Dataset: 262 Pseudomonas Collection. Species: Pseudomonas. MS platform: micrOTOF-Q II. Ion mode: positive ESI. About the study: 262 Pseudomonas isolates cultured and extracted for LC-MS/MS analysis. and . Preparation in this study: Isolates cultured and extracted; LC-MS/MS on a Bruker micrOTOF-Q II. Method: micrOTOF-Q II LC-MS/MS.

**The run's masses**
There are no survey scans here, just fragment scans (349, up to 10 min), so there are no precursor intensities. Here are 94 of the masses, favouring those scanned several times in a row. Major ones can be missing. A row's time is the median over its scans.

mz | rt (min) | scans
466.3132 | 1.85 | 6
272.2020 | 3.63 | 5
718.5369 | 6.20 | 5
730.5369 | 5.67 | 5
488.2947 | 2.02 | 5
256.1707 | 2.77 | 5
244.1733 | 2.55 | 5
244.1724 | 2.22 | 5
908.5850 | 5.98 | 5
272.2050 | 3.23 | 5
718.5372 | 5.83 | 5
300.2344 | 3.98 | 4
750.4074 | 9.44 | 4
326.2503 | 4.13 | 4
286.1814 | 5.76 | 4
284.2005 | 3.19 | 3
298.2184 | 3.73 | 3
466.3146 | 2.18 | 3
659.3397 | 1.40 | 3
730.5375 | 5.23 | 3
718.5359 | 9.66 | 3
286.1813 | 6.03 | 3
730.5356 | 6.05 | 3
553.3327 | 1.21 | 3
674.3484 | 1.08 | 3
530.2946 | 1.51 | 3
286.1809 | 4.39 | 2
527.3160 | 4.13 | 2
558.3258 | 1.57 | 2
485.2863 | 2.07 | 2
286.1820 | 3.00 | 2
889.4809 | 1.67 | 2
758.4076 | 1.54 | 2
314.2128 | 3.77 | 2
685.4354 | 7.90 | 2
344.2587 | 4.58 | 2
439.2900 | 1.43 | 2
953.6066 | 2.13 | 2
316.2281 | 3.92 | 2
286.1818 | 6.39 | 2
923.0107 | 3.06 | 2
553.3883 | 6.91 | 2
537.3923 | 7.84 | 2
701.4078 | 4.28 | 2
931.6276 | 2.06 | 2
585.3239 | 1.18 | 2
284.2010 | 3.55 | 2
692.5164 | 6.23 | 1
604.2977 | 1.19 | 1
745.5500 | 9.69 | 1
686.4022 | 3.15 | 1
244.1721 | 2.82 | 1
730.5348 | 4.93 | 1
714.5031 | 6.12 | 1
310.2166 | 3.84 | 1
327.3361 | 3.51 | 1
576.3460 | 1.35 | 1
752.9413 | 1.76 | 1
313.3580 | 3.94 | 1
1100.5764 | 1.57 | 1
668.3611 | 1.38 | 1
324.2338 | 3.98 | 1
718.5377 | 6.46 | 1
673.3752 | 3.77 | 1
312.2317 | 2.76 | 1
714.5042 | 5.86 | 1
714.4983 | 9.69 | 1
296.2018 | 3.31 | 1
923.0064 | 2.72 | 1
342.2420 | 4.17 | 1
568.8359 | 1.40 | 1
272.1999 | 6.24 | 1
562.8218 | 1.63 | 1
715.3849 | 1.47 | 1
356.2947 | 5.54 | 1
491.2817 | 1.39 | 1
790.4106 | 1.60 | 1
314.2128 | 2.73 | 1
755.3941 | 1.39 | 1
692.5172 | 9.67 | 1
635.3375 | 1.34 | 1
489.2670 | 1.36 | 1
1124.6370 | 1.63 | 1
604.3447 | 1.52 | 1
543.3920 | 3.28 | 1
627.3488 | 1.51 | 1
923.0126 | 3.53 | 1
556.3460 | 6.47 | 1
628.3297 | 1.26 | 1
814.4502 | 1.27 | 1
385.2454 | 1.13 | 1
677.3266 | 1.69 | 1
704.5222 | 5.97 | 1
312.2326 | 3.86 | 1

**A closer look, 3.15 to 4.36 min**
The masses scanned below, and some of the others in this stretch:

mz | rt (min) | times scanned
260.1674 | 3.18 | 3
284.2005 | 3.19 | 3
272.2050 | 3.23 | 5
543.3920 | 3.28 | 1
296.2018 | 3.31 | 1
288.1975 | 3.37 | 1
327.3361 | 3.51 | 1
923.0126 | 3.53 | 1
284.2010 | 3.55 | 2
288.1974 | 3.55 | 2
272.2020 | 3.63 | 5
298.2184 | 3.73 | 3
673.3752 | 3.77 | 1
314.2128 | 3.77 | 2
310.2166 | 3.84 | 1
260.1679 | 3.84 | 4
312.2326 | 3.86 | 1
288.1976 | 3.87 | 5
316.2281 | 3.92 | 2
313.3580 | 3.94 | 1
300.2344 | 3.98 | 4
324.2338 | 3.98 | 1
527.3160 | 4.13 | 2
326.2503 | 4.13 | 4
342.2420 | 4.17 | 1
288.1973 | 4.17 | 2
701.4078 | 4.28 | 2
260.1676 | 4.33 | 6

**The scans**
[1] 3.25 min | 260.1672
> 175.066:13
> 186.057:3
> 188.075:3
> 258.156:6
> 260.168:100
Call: Reads as calcium adduct ion (CaC15H26N+). (p = 0.58)

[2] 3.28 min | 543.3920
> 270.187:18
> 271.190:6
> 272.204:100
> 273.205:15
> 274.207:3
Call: Tentative composition C36H51N2O2+. (p = 0.76).
Peak formulas, by exact mass:
  270.187: C18H24NO+
  272.204: C18H26NO+

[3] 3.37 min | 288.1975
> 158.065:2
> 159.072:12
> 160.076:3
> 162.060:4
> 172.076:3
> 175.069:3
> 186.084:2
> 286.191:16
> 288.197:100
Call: Tentative composition C18H26NO2+.

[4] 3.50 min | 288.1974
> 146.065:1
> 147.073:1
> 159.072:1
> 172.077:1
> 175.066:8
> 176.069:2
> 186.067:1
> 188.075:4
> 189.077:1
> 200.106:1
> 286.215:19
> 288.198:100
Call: Tentative composition C18H26NO2+. This scan alone may not settle the call.

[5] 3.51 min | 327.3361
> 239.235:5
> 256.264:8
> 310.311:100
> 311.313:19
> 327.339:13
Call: Ion C20H43N2O+, likely [M+H]+ of C20H42N2O; structure open. (p = 0.99). Likely class: Fatty Acyls.
Peak formulas, by exact mass:
  239.235: C16H31O+
  256.264: C16H34NO+
  310.311: C20H40NO+
  327.339: precursor

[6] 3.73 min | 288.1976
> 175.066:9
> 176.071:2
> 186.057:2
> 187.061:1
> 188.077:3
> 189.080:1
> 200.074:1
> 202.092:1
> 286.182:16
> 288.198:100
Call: Reads as calcium adduct ion (CaC17H30N+). (p = 0.56)

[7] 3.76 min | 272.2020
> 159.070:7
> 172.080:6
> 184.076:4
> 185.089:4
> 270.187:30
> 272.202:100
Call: Tentative composition C18H26NO+.

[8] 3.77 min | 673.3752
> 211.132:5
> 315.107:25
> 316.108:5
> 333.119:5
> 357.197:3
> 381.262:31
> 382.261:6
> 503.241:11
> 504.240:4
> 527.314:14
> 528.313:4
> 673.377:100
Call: [M+Na]+ of C32H58O13; a weak lead is Rha-Rha-C10-C10, CCCCCCCC(CC(=O)O)OC(=O)CC(CCCCCCC)OC1OC(C)C(O)C(O)C1OC1OC(C)C(O)C(O)C1O or something close to it. (p = 0.52). Likely class: Fatty Acyls.
Peak formulas, by exact mass:
  503.241: C22H40NaO11+
  527.314: C26H48NaO9+
  673.377: precursor
Chance of each structure for C32H58O13 [M+Na]+:
  Rha-Rha-C10-C10, CCCCCCCC(CC(=O)O)OC(=O)CC(CCCCCCC)OC1OC(C)C(O)C(O)C1OC1OC(C)C(O)C(O)C1O (0.38)
  CCCCCCCC(CC(=O)O)OC(=O)CC(CCCCCCC)OC1OC(C)C(O)C(OC2OC(C)C(O)C(O)C2O)C1O (0.06)
  CCCCCCCC(CC(=O)O)OC(=O)CC(CCCCCCC)OC1(OC2OC(C)C(O)C(O)C2O)COC(C)C(O)C1O (0.05)
  CCCCCC(C)C(CC(=O)O)OC(=O)CC(OC1OC(C)C(O)C(O)C1OC1OC(C)C(O)C(O)C1O)C(C)CCCCC (0.04)
  not listed (0.47)

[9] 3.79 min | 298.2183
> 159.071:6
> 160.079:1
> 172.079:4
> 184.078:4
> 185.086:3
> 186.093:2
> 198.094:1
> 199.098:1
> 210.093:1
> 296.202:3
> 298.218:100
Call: Tentative composition C20H28NO+. This ion alone may not settle the call.

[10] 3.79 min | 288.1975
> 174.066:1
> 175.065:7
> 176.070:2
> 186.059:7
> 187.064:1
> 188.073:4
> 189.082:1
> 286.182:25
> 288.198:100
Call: Reads as calcium adduct ion (CaC17H30N+). (p = 0.56)

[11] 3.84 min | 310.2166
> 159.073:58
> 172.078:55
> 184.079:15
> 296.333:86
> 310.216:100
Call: Tentative composition C21H28NO+. Much of the strong signal is not assigned to this ion.

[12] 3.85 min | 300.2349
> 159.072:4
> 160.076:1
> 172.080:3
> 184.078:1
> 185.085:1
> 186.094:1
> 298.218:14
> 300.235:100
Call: The ion is C20H30NO+.

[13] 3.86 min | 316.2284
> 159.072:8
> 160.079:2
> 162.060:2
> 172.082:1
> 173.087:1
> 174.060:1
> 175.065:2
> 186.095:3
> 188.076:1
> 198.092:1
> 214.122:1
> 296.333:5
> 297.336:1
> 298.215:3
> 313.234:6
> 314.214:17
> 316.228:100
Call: Tentative composition C20H30NO2+.

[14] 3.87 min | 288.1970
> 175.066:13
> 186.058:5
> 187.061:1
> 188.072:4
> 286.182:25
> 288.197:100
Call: The ion is C18H26NO2+.

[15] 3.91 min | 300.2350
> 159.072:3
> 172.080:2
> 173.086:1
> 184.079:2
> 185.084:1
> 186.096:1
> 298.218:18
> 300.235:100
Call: The ion is C20H30NO+.

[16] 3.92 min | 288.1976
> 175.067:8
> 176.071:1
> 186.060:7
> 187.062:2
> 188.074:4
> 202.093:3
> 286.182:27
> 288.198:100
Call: Reads as calcium adduct ion (CaC17H30N+). (p = 0.56)

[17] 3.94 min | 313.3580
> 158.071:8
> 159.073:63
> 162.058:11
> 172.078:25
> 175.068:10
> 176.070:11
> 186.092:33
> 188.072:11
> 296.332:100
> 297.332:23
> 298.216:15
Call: Tentative composition C20H45N2+. Much of the strong signal is not assigned to this ion.

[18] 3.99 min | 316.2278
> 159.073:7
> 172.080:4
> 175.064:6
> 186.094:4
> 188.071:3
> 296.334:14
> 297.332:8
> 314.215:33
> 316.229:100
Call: Tentative composition C20H30NO2+. This scan alone may not settle the call.

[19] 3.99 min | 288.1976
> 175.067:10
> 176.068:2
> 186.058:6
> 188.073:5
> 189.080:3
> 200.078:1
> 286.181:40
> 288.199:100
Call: Reads as calcium adduct ion (CaC17H30N+). (p = 0.56)

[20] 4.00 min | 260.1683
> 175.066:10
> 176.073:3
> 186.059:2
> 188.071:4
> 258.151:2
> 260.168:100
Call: Reads as calcium adduct ion (CaC15H26N+). (p = 0.58)

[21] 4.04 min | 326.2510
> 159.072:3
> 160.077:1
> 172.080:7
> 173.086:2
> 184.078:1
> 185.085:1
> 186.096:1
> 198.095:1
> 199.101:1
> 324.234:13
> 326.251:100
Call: The ion is C22H32NO+.

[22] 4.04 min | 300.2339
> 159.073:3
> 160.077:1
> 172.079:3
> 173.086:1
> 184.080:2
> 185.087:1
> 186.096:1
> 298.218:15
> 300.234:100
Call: Tentative composition C20H30NO+. This scan alone may not settle the call.

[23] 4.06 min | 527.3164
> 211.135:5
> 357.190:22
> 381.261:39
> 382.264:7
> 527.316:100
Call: [M+Na]+ of C26H48O9; a weak lead is Rha-C10-C10, CCCCCCCC(CC(=O)O)OC(=O)CC(CCCCCCC)OC1OC(C)C(O)C(O)C1O or something close to it. (p = 0.53).
Peak formulas, by exact mass:
  211.135: C12H19O3+
  381.261: C20H38NaO5+
  527.316: precursor

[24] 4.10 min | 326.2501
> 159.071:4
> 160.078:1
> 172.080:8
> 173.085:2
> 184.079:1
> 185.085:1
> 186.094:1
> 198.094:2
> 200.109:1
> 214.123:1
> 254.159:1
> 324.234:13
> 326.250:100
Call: The ion is C22H32NO+.

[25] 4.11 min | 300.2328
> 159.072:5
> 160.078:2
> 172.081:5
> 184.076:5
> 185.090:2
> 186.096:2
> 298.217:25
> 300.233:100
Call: Tentative composition C20H30NO+. This scan alone may not settle the call.

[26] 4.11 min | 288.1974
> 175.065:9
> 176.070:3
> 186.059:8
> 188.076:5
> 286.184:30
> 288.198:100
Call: Reads as calcium adduct ion (CaC17H30N+). (p = 0.56)

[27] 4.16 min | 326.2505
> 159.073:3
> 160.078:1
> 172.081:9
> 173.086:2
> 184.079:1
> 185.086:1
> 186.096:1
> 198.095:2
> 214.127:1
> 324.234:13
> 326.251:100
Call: The ion is C22H32NO+. This scan alone may not settle the call.

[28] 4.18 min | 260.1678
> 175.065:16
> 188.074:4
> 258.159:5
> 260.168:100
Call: Reads as calcium adduct ion (CaC15H26N+). (p = 0.58)

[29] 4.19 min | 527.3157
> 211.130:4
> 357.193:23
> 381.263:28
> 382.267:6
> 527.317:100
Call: [M+Na]+ of C26H48O9; a weak lead is Rha-C10-C10, CCCCCCCC(CC(=O)O)OC(=O)CC(CCCCCCC)OC1OC(C)C(O)C(O)C1O or something close to it. (p = 0.53).
Peak formulas, by exact mass:
  211.130: C10H20NaO3+
  357.193: C18H29O7+
  527.317: precursor

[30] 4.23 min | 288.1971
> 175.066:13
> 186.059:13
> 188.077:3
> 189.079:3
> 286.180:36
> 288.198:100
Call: Tentative composition C18H26NO2+.

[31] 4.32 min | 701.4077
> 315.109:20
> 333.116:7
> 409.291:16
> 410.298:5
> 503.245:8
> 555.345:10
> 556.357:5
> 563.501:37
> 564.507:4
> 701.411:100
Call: Tentative composition C34H62NaO13+. (p = 0.71).
Peak formulas, by exact mass:
  315.109: C14H19O8+
  555.345: C28H52NaO9+
  701.411: precursor
Chance of each structure for C34H62O13 [M+Na]+:
  CCCCCCCCCC(CC(=O)O)OC(=O)CC(CCCCCCC)OC1OC(C)C(O)C(O)C1OC1OC(C)C(O)C(O)C1O (0.13)
  not listed (0.87)

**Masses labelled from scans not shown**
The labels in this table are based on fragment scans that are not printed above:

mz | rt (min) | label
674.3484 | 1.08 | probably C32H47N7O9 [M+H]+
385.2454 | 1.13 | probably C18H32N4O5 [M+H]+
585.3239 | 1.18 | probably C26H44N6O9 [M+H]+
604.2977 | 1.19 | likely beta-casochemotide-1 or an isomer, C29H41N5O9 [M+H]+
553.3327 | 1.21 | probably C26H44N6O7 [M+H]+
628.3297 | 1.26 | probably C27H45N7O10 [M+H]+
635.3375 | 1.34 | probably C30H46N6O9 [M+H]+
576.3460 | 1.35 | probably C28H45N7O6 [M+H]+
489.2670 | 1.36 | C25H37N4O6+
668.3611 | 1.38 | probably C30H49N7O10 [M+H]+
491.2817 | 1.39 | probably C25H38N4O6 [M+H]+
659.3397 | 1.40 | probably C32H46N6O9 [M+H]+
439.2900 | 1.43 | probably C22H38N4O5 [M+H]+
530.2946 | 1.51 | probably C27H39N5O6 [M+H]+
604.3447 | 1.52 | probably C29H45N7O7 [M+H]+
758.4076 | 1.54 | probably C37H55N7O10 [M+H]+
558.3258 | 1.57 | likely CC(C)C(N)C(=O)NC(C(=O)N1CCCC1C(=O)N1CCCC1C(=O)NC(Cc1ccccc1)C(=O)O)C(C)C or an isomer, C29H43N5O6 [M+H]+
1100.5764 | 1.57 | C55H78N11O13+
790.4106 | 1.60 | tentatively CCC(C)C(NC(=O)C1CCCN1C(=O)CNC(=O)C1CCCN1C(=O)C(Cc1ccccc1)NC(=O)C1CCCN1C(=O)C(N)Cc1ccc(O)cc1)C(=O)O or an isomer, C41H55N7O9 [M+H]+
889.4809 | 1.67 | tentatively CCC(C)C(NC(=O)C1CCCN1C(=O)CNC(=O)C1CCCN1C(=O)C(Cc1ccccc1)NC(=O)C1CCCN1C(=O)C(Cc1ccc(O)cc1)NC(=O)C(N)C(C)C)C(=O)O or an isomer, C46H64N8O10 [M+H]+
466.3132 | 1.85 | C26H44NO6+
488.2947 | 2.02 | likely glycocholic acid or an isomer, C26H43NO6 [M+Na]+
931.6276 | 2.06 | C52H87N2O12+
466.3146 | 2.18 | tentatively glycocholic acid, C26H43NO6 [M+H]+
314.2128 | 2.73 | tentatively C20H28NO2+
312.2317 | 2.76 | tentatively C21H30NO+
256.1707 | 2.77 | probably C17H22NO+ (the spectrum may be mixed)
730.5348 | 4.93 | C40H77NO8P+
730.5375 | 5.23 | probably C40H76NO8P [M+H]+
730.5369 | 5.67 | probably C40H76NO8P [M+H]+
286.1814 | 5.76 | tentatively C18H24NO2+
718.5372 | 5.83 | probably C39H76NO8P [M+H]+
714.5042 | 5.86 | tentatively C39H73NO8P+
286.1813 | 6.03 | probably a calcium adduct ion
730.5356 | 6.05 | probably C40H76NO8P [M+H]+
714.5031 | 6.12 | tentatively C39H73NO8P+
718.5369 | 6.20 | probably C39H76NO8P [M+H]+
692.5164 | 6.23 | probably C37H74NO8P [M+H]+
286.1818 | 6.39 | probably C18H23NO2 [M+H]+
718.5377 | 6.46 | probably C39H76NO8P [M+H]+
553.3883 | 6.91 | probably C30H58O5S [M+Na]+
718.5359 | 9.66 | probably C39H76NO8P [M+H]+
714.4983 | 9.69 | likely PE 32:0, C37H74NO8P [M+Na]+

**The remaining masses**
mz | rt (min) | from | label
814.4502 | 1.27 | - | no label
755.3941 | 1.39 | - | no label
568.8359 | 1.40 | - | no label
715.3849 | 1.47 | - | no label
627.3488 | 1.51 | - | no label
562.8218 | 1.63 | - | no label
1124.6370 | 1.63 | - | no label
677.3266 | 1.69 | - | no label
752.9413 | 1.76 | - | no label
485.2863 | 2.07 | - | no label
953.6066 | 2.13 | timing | probably [2M+Na]+ of the molecule that gives 466.3146 (tentatively glycocholic acid)
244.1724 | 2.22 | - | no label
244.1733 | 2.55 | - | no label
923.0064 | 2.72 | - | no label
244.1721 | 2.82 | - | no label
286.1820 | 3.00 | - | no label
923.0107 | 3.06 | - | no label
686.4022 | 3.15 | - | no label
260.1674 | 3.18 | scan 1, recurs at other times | probably a calcium adduct ion (perhaps background, or a peak's tail)
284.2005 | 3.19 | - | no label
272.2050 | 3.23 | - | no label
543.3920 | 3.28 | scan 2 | tentatively C36H51N2O2+
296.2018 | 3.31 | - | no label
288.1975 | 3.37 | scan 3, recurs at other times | tentatively C18H26NO2+ (perhaps background, or a peak's tail)
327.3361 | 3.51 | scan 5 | probably C20H42N2O [M+H]+
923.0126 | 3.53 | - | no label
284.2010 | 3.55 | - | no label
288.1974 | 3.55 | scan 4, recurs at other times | tentatively C18H26NO2+ (perhaps background, or a peak's tail)
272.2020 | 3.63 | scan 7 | tentatively C18H26NO+
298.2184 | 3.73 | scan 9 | tentatively C20H28NO+
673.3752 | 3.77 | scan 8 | tentatively Rha-Rha-C10-C10 or an isomer, C32H58O13 [M+Na]+
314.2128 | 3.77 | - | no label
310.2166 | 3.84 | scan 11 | tentatively C21H28NO+ (the spectrum may be mixed)
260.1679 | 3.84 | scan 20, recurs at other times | probably a calcium adduct ion (perhaps background, or a peak's tail)
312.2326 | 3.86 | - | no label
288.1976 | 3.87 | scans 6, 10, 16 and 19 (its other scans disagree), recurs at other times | probably a calcium adduct ion (perhaps background, or a peak's tail)
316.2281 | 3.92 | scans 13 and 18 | tentatively C20H30NO2+
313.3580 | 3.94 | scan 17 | tentatively C20H45N2+ (the spectrum may be mixed)
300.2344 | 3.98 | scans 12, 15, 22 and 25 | probably C20H30NO+
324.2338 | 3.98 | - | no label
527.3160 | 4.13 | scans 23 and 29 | tentatively Rha-C10-C10 or an isomer, C26H48O9 [M+Na]+
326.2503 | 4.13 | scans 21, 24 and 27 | probably C22H32NO+
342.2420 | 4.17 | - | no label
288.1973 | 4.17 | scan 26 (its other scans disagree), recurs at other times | probably a calcium adduct ion (perhaps background, or a peak's tail)
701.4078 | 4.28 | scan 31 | tentatively C34H62NaO13+
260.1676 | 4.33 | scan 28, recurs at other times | probably a calcium adduct ion (perhaps background, or a peak's tail)
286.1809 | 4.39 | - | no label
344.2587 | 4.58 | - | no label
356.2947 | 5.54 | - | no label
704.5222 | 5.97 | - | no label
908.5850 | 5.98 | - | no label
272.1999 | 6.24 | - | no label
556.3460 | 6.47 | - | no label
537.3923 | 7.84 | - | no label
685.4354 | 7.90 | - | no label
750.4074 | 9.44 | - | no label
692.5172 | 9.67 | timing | probably [M+H]+ of the molecule that gives 714.4983 (likely PE 32:0)
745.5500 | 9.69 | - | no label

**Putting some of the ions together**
- At 2.18 min, 2 masses probably come from one molecule, tentatively glycocholic acid (C26H43NO6): 466.3146 [M+H]+ and 953.6066 [2M+Na]+.
- At 9.69 min, 2 masses probably come from one molecule, likely PE 32:0 (C37H74NO8P): 714.4983 [M+Na]+ and 692.5172 [M+H]+.